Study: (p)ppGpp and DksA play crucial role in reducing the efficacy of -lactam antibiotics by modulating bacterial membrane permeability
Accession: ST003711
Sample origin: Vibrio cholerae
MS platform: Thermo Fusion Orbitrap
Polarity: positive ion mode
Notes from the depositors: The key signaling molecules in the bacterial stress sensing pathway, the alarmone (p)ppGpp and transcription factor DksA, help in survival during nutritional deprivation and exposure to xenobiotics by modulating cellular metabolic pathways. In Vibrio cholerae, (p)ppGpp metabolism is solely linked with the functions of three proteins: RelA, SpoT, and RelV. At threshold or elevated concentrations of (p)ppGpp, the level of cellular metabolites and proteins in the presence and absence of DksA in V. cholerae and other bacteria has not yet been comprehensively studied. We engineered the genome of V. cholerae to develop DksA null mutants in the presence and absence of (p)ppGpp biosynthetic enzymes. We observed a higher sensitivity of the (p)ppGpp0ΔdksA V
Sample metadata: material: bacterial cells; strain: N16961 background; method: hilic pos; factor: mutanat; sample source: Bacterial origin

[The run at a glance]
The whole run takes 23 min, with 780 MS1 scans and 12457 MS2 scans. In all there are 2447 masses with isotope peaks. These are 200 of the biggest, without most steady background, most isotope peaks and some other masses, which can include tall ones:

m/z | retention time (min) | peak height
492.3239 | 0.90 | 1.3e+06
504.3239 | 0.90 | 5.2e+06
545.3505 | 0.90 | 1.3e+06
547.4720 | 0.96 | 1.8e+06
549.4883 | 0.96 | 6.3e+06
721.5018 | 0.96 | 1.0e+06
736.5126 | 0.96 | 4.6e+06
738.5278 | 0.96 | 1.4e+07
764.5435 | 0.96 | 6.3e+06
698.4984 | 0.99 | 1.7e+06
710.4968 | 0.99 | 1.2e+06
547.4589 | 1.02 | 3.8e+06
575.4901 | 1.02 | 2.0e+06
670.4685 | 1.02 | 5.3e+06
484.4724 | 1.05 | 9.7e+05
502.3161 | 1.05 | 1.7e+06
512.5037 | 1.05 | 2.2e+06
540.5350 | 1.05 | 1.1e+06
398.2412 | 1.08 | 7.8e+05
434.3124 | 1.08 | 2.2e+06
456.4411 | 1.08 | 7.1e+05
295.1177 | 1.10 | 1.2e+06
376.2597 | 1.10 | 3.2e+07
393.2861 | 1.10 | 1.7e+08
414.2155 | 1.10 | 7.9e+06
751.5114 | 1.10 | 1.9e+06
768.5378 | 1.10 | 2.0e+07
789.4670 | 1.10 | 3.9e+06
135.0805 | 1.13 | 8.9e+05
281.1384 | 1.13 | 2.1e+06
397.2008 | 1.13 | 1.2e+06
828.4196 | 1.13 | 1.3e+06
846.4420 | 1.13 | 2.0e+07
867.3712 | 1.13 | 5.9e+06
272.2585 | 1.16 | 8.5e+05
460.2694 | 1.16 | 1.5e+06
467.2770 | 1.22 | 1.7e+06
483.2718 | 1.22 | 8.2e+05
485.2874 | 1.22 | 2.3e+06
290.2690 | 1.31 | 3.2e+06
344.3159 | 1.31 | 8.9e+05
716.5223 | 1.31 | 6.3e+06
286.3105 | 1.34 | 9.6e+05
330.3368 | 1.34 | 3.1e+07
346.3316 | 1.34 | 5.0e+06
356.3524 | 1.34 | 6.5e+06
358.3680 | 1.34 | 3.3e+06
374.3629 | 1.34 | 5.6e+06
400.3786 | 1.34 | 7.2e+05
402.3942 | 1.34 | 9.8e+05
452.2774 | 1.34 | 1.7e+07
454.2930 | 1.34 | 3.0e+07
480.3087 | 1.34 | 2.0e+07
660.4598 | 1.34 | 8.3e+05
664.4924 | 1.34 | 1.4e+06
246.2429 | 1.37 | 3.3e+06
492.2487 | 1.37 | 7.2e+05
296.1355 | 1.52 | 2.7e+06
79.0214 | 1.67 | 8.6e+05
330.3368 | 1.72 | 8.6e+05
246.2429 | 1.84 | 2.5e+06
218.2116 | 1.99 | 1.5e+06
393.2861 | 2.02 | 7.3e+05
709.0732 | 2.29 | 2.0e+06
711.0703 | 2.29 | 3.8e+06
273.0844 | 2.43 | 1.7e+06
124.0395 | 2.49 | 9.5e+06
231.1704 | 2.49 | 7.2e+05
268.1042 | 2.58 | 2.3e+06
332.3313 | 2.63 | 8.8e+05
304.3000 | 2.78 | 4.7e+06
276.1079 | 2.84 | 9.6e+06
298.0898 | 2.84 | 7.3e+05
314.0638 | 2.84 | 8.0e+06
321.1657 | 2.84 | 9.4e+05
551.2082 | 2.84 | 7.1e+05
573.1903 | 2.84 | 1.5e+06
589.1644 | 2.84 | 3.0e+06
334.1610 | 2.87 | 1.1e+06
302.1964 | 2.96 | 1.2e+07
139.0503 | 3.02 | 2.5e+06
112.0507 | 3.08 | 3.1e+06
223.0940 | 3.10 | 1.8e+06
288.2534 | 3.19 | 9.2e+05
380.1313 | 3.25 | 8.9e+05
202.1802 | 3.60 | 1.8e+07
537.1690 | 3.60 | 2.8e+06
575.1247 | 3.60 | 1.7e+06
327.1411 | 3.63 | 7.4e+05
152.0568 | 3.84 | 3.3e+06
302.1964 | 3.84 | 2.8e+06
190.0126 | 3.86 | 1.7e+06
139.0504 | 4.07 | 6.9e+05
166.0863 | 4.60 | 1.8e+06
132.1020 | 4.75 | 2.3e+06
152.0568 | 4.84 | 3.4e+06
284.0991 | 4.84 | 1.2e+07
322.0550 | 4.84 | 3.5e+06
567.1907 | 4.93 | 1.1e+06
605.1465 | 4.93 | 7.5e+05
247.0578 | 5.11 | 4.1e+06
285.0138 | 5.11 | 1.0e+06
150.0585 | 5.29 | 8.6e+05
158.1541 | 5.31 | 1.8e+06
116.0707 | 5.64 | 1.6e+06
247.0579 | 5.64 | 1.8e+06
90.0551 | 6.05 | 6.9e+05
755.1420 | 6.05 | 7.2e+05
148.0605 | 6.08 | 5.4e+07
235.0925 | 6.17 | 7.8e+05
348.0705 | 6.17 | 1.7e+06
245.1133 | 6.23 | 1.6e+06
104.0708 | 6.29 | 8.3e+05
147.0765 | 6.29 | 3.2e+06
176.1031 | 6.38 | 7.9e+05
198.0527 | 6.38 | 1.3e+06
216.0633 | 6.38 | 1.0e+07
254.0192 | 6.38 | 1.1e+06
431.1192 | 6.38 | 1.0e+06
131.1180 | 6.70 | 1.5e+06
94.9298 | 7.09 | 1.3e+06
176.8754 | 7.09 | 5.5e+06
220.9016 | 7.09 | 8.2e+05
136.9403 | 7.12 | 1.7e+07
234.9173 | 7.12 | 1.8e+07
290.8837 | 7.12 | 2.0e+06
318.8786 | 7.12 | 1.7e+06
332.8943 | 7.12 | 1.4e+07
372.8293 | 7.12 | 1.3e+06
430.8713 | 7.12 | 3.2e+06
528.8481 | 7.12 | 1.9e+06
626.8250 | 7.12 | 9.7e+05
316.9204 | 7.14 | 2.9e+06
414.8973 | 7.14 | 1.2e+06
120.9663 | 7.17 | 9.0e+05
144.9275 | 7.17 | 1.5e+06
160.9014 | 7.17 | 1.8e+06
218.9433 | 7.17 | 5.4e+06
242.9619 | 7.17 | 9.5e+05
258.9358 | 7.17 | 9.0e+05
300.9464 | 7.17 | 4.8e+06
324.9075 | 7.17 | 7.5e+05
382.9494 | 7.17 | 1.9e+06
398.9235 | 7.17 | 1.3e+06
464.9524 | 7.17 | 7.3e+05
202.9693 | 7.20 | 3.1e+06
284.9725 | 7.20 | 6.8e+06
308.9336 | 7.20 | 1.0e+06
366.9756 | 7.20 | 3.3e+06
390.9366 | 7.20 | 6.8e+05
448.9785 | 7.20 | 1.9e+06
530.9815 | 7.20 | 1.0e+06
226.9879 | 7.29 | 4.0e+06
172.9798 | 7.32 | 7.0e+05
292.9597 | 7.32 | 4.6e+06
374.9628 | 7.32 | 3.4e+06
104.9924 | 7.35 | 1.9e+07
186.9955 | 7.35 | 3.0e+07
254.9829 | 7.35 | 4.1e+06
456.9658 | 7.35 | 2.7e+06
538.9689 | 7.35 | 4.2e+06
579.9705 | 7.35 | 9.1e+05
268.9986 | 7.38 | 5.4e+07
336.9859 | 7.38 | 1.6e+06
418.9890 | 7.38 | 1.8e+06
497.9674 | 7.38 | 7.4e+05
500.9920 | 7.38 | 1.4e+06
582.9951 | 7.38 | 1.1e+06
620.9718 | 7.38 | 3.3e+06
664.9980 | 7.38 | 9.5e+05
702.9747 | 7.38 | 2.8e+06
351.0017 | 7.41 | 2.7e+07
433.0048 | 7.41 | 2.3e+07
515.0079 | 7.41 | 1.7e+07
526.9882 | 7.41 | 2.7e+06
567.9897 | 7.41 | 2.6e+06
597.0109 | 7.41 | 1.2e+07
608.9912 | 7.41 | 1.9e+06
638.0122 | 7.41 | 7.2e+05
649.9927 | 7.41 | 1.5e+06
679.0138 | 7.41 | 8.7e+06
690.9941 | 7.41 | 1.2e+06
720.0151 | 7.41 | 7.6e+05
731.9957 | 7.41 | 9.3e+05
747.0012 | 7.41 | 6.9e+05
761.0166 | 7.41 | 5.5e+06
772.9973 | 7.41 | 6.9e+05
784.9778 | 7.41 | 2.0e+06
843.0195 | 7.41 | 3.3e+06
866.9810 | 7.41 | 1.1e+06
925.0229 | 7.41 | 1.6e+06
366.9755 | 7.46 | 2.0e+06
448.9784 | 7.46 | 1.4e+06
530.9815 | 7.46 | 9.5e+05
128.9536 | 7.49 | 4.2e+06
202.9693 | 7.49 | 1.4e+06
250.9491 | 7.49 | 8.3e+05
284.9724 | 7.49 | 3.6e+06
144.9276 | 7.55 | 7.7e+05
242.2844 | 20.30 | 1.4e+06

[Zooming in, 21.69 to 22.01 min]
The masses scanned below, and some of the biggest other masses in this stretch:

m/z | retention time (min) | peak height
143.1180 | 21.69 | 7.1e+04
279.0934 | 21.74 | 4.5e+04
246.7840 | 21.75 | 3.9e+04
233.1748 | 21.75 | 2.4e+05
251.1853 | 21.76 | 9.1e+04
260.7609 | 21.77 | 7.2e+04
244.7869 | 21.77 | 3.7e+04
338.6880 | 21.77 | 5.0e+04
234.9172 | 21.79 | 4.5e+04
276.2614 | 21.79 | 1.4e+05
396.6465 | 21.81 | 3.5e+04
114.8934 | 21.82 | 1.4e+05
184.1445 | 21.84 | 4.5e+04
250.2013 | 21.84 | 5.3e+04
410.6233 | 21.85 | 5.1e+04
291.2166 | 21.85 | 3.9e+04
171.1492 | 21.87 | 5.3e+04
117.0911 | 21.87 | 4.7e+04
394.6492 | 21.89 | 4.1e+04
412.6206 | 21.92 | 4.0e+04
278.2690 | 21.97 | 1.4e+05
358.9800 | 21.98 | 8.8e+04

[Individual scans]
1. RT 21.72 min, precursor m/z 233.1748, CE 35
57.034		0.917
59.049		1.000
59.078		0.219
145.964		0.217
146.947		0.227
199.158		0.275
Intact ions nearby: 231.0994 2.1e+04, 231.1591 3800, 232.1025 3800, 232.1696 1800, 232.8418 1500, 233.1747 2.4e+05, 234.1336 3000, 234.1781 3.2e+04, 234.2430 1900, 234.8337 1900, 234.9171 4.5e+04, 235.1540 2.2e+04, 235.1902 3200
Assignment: Best ion formula, uncertain: C12H25O4+.
Structure candidates, most likely first: 16% Tetrapropylene glycol, CC(O)COC(C)COC(C)COC(C)CO as [M+H-H2O]+ | 4% 3-[3-(3-prop-2-enoxypropoxy)propoxy]propan-1-ol, C=CCOCCCOCCCOCCCO as [M+H]+ | 80% other
Assigned peaks: 57.034: C3H5O+ | 59.049: C3H7O+

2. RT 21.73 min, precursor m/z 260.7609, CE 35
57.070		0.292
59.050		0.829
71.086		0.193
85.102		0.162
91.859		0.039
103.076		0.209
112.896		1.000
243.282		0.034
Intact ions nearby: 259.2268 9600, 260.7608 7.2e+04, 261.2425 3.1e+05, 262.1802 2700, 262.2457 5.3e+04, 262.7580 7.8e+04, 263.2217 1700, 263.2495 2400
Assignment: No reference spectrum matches. No confident formula. The spectrum may be mixed.

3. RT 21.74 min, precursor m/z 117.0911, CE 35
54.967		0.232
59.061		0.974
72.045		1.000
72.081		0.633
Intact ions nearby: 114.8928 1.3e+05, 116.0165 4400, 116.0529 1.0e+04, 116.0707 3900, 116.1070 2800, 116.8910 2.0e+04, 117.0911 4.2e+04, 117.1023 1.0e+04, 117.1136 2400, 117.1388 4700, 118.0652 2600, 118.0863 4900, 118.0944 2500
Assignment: Composition C6H13O2+; not identified further. May be an in-source fragment. Much of the strong signal is not assigned to this ion.

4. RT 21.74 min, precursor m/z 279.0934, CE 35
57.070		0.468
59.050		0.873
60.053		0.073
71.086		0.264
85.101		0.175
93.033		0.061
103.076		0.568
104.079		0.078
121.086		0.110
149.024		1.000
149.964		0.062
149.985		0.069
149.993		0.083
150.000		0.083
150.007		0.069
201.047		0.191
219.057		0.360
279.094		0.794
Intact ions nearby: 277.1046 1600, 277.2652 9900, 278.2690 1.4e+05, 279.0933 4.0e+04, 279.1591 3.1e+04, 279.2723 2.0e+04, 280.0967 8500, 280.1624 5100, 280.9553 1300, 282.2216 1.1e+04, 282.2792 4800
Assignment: Best ion formula, uncertain: C18H16OP+. The spectrum may be mixed.

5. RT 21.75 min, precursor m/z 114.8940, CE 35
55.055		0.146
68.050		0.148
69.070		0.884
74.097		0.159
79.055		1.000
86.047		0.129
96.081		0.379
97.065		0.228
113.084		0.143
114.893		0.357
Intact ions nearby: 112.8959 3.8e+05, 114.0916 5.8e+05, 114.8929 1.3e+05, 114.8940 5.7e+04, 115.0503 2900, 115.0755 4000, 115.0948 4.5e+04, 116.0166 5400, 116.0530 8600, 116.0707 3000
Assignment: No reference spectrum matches. No confident formula.

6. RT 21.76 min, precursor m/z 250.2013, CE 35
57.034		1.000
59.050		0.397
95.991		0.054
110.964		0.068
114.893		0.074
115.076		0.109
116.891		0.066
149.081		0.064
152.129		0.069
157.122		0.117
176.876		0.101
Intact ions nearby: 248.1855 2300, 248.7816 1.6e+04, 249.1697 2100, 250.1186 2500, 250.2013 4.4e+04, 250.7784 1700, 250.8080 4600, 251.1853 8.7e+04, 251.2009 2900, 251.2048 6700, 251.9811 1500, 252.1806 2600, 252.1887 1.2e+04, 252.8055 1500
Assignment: Best ion formula, uncertain: C12H28NO4+.
Structure candidates for C12H24O4 [M+NH4]+, most likely first: 31% C=CCOCC(C)OCC(C)OCC(C)O | 5% 2-[2-(2-prop-2-enoxypropoxy)propoxy]propan-1-ol, C=CCOC(C)COC(C)COC(C)CO | 64% other
Assigned peaks: 57.034: C3H5O+ | 59.050: C3H7O+ | 115.076: C6H11O2+ | 149.081: C6H13O4+ | 157.122: C9H17O2+

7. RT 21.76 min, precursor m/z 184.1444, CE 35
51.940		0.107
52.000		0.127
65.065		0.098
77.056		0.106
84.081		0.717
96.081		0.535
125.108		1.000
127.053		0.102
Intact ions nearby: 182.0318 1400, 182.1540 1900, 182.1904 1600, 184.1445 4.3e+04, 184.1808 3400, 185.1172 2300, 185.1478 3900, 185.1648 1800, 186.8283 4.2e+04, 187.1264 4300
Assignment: Best ion formula, uncertain: C9H18N3O+.
Assigned peaks: 84.081: C5H10N+ | 96.081: C6H10N+ | 125.108: C7H13N2+

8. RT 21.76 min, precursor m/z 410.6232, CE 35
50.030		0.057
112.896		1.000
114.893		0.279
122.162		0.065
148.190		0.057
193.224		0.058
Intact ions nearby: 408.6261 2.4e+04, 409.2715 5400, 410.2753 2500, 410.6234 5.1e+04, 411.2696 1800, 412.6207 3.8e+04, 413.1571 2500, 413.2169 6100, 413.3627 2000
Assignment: Reads as inorganic or metal-containing ion.

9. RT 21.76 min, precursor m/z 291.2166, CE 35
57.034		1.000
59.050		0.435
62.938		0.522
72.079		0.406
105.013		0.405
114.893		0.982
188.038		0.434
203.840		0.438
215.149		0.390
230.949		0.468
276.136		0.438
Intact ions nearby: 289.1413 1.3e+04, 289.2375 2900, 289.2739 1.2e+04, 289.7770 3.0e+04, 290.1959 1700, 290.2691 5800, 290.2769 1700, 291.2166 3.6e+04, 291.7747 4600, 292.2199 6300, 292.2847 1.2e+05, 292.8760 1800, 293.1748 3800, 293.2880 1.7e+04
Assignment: Best ion formula, uncertain: C15H31O5+. Much of the strong signal is not assigned to this ion.

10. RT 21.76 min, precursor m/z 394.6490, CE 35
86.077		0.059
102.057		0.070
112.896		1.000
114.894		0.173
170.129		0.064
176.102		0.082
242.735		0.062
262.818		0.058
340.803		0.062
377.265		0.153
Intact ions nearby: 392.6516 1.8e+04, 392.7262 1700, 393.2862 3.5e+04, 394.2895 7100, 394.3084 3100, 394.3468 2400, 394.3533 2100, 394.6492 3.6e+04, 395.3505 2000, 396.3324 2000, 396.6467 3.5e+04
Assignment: Reads as inorganic or metal-containing ion. This scan alone may not settle the call.

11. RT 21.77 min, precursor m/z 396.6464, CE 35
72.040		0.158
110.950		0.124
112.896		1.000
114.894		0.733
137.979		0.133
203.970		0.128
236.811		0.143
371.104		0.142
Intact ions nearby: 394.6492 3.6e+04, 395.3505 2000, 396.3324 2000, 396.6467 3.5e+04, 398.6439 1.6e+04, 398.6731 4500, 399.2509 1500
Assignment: Reads as inorganic or metal-containing ion.

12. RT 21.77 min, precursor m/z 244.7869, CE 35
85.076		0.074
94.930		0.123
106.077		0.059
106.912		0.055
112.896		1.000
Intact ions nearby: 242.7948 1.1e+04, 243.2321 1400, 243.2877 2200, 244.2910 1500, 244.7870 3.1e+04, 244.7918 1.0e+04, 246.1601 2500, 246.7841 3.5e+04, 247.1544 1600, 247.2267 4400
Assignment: Reads as inorganic or metal-containing ion.

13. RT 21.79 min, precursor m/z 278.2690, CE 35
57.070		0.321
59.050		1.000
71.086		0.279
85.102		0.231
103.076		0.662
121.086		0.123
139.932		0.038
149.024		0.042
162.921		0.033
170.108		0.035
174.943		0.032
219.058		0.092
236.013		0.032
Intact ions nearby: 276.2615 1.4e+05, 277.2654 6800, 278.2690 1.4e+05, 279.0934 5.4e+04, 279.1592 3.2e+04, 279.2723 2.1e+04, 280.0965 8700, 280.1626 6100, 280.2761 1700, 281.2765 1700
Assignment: Tentatively 1-[2-(2-methoxyethoxy)ethoxy]decane, CCCCCCCCCCOCCOCCOC or a related isomer (C15H32O3, [M+NH4]+).
Assigned peaks: 57.070: C4H9+ | 59.050: C3H7O+ | 71.086: C5H11+ | 85.102: C6H13+ | 103.076: C5H11O2+ | 121.086: C5H13O3+

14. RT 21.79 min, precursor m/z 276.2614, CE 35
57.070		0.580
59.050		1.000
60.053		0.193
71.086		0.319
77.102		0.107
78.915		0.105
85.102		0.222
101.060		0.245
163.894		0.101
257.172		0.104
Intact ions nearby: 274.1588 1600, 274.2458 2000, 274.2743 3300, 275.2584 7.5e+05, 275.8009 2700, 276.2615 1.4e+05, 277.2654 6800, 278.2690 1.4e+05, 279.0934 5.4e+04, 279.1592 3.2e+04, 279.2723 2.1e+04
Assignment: Likely formula C16H34O3 ([M+H]+, ion C16H35O3+). What was isolated is the M+1 isotope of that ion.

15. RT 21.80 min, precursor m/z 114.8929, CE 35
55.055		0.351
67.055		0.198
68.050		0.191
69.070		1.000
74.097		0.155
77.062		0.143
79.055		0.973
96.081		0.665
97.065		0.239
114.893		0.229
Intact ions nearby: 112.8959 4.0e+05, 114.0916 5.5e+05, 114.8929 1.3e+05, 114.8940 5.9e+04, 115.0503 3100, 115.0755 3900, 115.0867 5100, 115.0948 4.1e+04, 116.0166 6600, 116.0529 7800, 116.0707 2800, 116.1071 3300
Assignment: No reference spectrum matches. No confident formula.

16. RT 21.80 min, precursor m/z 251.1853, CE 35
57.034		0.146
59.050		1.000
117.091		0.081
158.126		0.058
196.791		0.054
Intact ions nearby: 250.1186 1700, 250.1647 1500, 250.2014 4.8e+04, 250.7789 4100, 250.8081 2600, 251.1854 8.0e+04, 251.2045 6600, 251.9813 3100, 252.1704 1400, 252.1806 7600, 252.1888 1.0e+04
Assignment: [M+H]+ of C12H26O5; best candidate, uncertain: Tetrapropylene glycol, CC(O)COC(C)COC(C)COC(C)CO. Likely class: Organooxygen compounds.
Structure candidates for C12H26O5 [M+H]+, most likely first: 52% Tetrapropylene glycol, CC(O)COC(C)COC(C)COC(C)CO | 6% CC(O)COC(C)COCC(C)OCC(C)O | 5% 1-[2-[2-(2-hydroxypropoxy)propoxy]propoxy]propan-2-ol, CC(O)COCC(C)OCC(C)OCC(C)O | 5% CC(O)COCC(C)OC(C)COCC(C)O | 5% 3-[3-[3-(3-hydroxypropoxy)propoxy]propoxy]propan-1-ol, OCCCOCCCOCCCOCCCO | 27% other
Assigned peaks: 57.034: C3H5O+ | 59.050: C3H7O+ | 117.091: C6H13O2+

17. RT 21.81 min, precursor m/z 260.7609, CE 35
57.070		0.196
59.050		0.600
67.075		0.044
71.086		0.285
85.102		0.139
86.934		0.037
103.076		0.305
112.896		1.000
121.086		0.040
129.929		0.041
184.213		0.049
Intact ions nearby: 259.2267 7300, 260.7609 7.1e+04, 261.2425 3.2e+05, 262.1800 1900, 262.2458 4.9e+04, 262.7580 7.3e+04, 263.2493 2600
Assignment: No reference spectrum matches. No confident formula. The spectrum may be mixed.

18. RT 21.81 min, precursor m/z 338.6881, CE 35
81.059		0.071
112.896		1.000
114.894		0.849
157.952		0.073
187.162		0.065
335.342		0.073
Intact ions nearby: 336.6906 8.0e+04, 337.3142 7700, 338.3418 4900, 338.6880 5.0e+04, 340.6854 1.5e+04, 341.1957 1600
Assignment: Reads as inorganic or metal-containing ion.

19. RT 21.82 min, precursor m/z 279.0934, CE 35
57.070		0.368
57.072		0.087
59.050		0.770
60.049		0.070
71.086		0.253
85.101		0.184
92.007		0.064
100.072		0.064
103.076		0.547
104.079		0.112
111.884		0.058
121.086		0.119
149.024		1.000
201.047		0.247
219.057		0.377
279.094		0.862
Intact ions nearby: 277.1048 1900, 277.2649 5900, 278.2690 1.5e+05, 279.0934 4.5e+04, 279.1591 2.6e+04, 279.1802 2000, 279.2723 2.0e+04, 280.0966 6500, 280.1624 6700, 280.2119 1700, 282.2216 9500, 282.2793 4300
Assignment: Best ion formula, uncertain: C18H16OP+. The spectrum may be mixed.

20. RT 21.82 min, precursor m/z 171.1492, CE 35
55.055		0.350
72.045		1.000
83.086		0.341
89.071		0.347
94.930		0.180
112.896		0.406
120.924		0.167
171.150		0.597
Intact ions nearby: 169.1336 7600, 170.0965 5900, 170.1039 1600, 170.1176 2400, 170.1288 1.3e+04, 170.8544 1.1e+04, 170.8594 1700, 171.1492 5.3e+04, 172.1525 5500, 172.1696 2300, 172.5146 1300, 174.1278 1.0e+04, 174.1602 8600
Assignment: [M+H]+ of C9H18N2O; best candidate, uncertain: 3-Cyclohexyl-1,1-dimethylurea, CN(C)C(=O)NC1CCCCC1.
Structure candidates for C9H18N2O [M+H]+, most likely first: 60% 3-Cyclohexyl-1,1-dimethylurea, CN(C)C(=O)NC1CCCCC1 | 5% N,N,4,4,6-pentamethyl-5,6-dihydro-1,3-oxazin-2-amine, CC1CC(C)(C)N=C(N(C)C)O1 | 35% other
Assigned peaks: 55.055: C4H7+ | 72.045: C3H6NO+ | 83.086: C6H11+ | 89.071: C3H9N2O+ | 171.150: precursor

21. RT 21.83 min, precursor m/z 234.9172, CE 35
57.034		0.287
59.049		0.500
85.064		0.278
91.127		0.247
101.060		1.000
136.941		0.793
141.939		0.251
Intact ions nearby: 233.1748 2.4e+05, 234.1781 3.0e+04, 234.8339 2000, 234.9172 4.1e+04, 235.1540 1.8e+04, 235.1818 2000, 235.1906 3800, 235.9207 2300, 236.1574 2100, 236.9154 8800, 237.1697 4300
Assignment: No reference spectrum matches. No confident formula. Mass differences fit H3PO4 to 136.941. The spectrum may be mixed.

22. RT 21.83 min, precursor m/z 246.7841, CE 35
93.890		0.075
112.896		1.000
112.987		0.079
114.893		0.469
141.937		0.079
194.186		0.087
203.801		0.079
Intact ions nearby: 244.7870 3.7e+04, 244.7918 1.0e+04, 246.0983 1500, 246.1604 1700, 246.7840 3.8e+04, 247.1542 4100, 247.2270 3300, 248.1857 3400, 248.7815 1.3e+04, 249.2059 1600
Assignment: Reads as inorganic or metal-containing ion.

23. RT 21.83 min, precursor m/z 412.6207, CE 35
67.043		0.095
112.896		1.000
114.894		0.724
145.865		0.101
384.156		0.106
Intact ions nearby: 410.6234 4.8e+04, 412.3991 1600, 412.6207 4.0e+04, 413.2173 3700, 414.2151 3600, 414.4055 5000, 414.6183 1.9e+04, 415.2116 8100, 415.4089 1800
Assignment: Reads as inorganic or metal-containing ion.

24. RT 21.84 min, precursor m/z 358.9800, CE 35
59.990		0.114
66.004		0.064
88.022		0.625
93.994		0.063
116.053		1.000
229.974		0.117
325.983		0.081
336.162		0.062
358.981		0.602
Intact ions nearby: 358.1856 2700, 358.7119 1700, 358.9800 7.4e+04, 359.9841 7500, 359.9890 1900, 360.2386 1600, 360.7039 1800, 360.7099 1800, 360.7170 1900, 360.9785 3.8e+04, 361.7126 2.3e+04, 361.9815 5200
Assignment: Reads as aluminium adduct ion (AlC15H8O7S+).

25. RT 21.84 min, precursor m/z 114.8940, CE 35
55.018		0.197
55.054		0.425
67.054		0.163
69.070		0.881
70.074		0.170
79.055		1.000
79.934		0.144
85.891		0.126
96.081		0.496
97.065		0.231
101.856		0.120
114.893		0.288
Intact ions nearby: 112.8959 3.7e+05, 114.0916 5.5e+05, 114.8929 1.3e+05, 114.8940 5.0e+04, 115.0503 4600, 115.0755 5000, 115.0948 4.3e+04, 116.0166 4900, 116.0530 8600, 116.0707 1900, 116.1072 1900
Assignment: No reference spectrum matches. No confident formula.

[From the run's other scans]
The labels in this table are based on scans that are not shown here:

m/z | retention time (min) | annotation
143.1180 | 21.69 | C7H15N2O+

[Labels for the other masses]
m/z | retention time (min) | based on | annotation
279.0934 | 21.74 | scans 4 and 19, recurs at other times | tentatively C18H16OP+ (the spectrum may be mixed) (perhaps background, or a peak's tail)
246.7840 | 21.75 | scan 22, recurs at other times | probably an inorganic or metal-containing ion (perhaps background, or a peak's tail)
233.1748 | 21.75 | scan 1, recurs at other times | tentatively C12H25O4+ (perhaps background, or a peak's tail)
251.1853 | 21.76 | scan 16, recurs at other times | tentatively Tetrapropylene glycol, C12H26O5 [M+H]+, usually a lab contaminant (perhaps background, or a peak's tail)
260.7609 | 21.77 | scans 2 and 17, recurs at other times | unknown (perhaps background, or a peak's tail)
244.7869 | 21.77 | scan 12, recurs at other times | probably an inorganic or metal-containing ion (perhaps background, or a peak's tail)
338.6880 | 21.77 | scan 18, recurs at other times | probably an inorganic or metal-containing ion (perhaps background, or a peak's tail)
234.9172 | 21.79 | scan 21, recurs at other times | unknown (perhaps background, or a peak's tail)
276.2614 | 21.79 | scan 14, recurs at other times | perhaps an isotope peak of C16H35O3+ (perhaps background, or a peak's tail)
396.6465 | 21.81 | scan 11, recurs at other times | probably an inorganic or metal-containing ion (perhaps background, or a peak's tail)
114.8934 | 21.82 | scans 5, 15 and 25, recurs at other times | unknown (perhaps background, or a peak's tail)
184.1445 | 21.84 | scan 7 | tentatively C9H18N3O+
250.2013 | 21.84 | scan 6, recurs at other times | tentatively C12H28NO4+ (perhaps background, or a peak's tail)
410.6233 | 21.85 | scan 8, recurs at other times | probably an inorganic or metal-containing ion (perhaps background, or a peak's tail)
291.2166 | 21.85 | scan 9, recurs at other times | tentatively C15H31O5+ (the spectrum may be mixed) (perhaps background, or a peak's tail)
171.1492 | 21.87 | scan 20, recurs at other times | tentatively 3-Cyclohexyl-1,1-dimethylurea, C9H18N2O [M+H]+ (perhaps background, or a peak's tail)
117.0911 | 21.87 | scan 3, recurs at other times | probably C6H13O2+ (the spectrum may be mixed) (perhaps background, or a peak's tail)
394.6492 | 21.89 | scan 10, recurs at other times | probably an inorganic or metal-containing ion (perhaps background, or a peak's tail)
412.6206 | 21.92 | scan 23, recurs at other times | probably an inorganic or metal-containing ion (perhaps background, or a peak's tail)
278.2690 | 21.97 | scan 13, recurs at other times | tentatively 1-[2-(2-methoxyethoxy)ethoxy]decane or an isomer, C15H32O3 [M+NH4]+, usually a lab contaminant (perhaps background, or a peak's tail)
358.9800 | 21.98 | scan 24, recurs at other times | probably an aluminium adduct ion (perhaps background, or a peak's tail)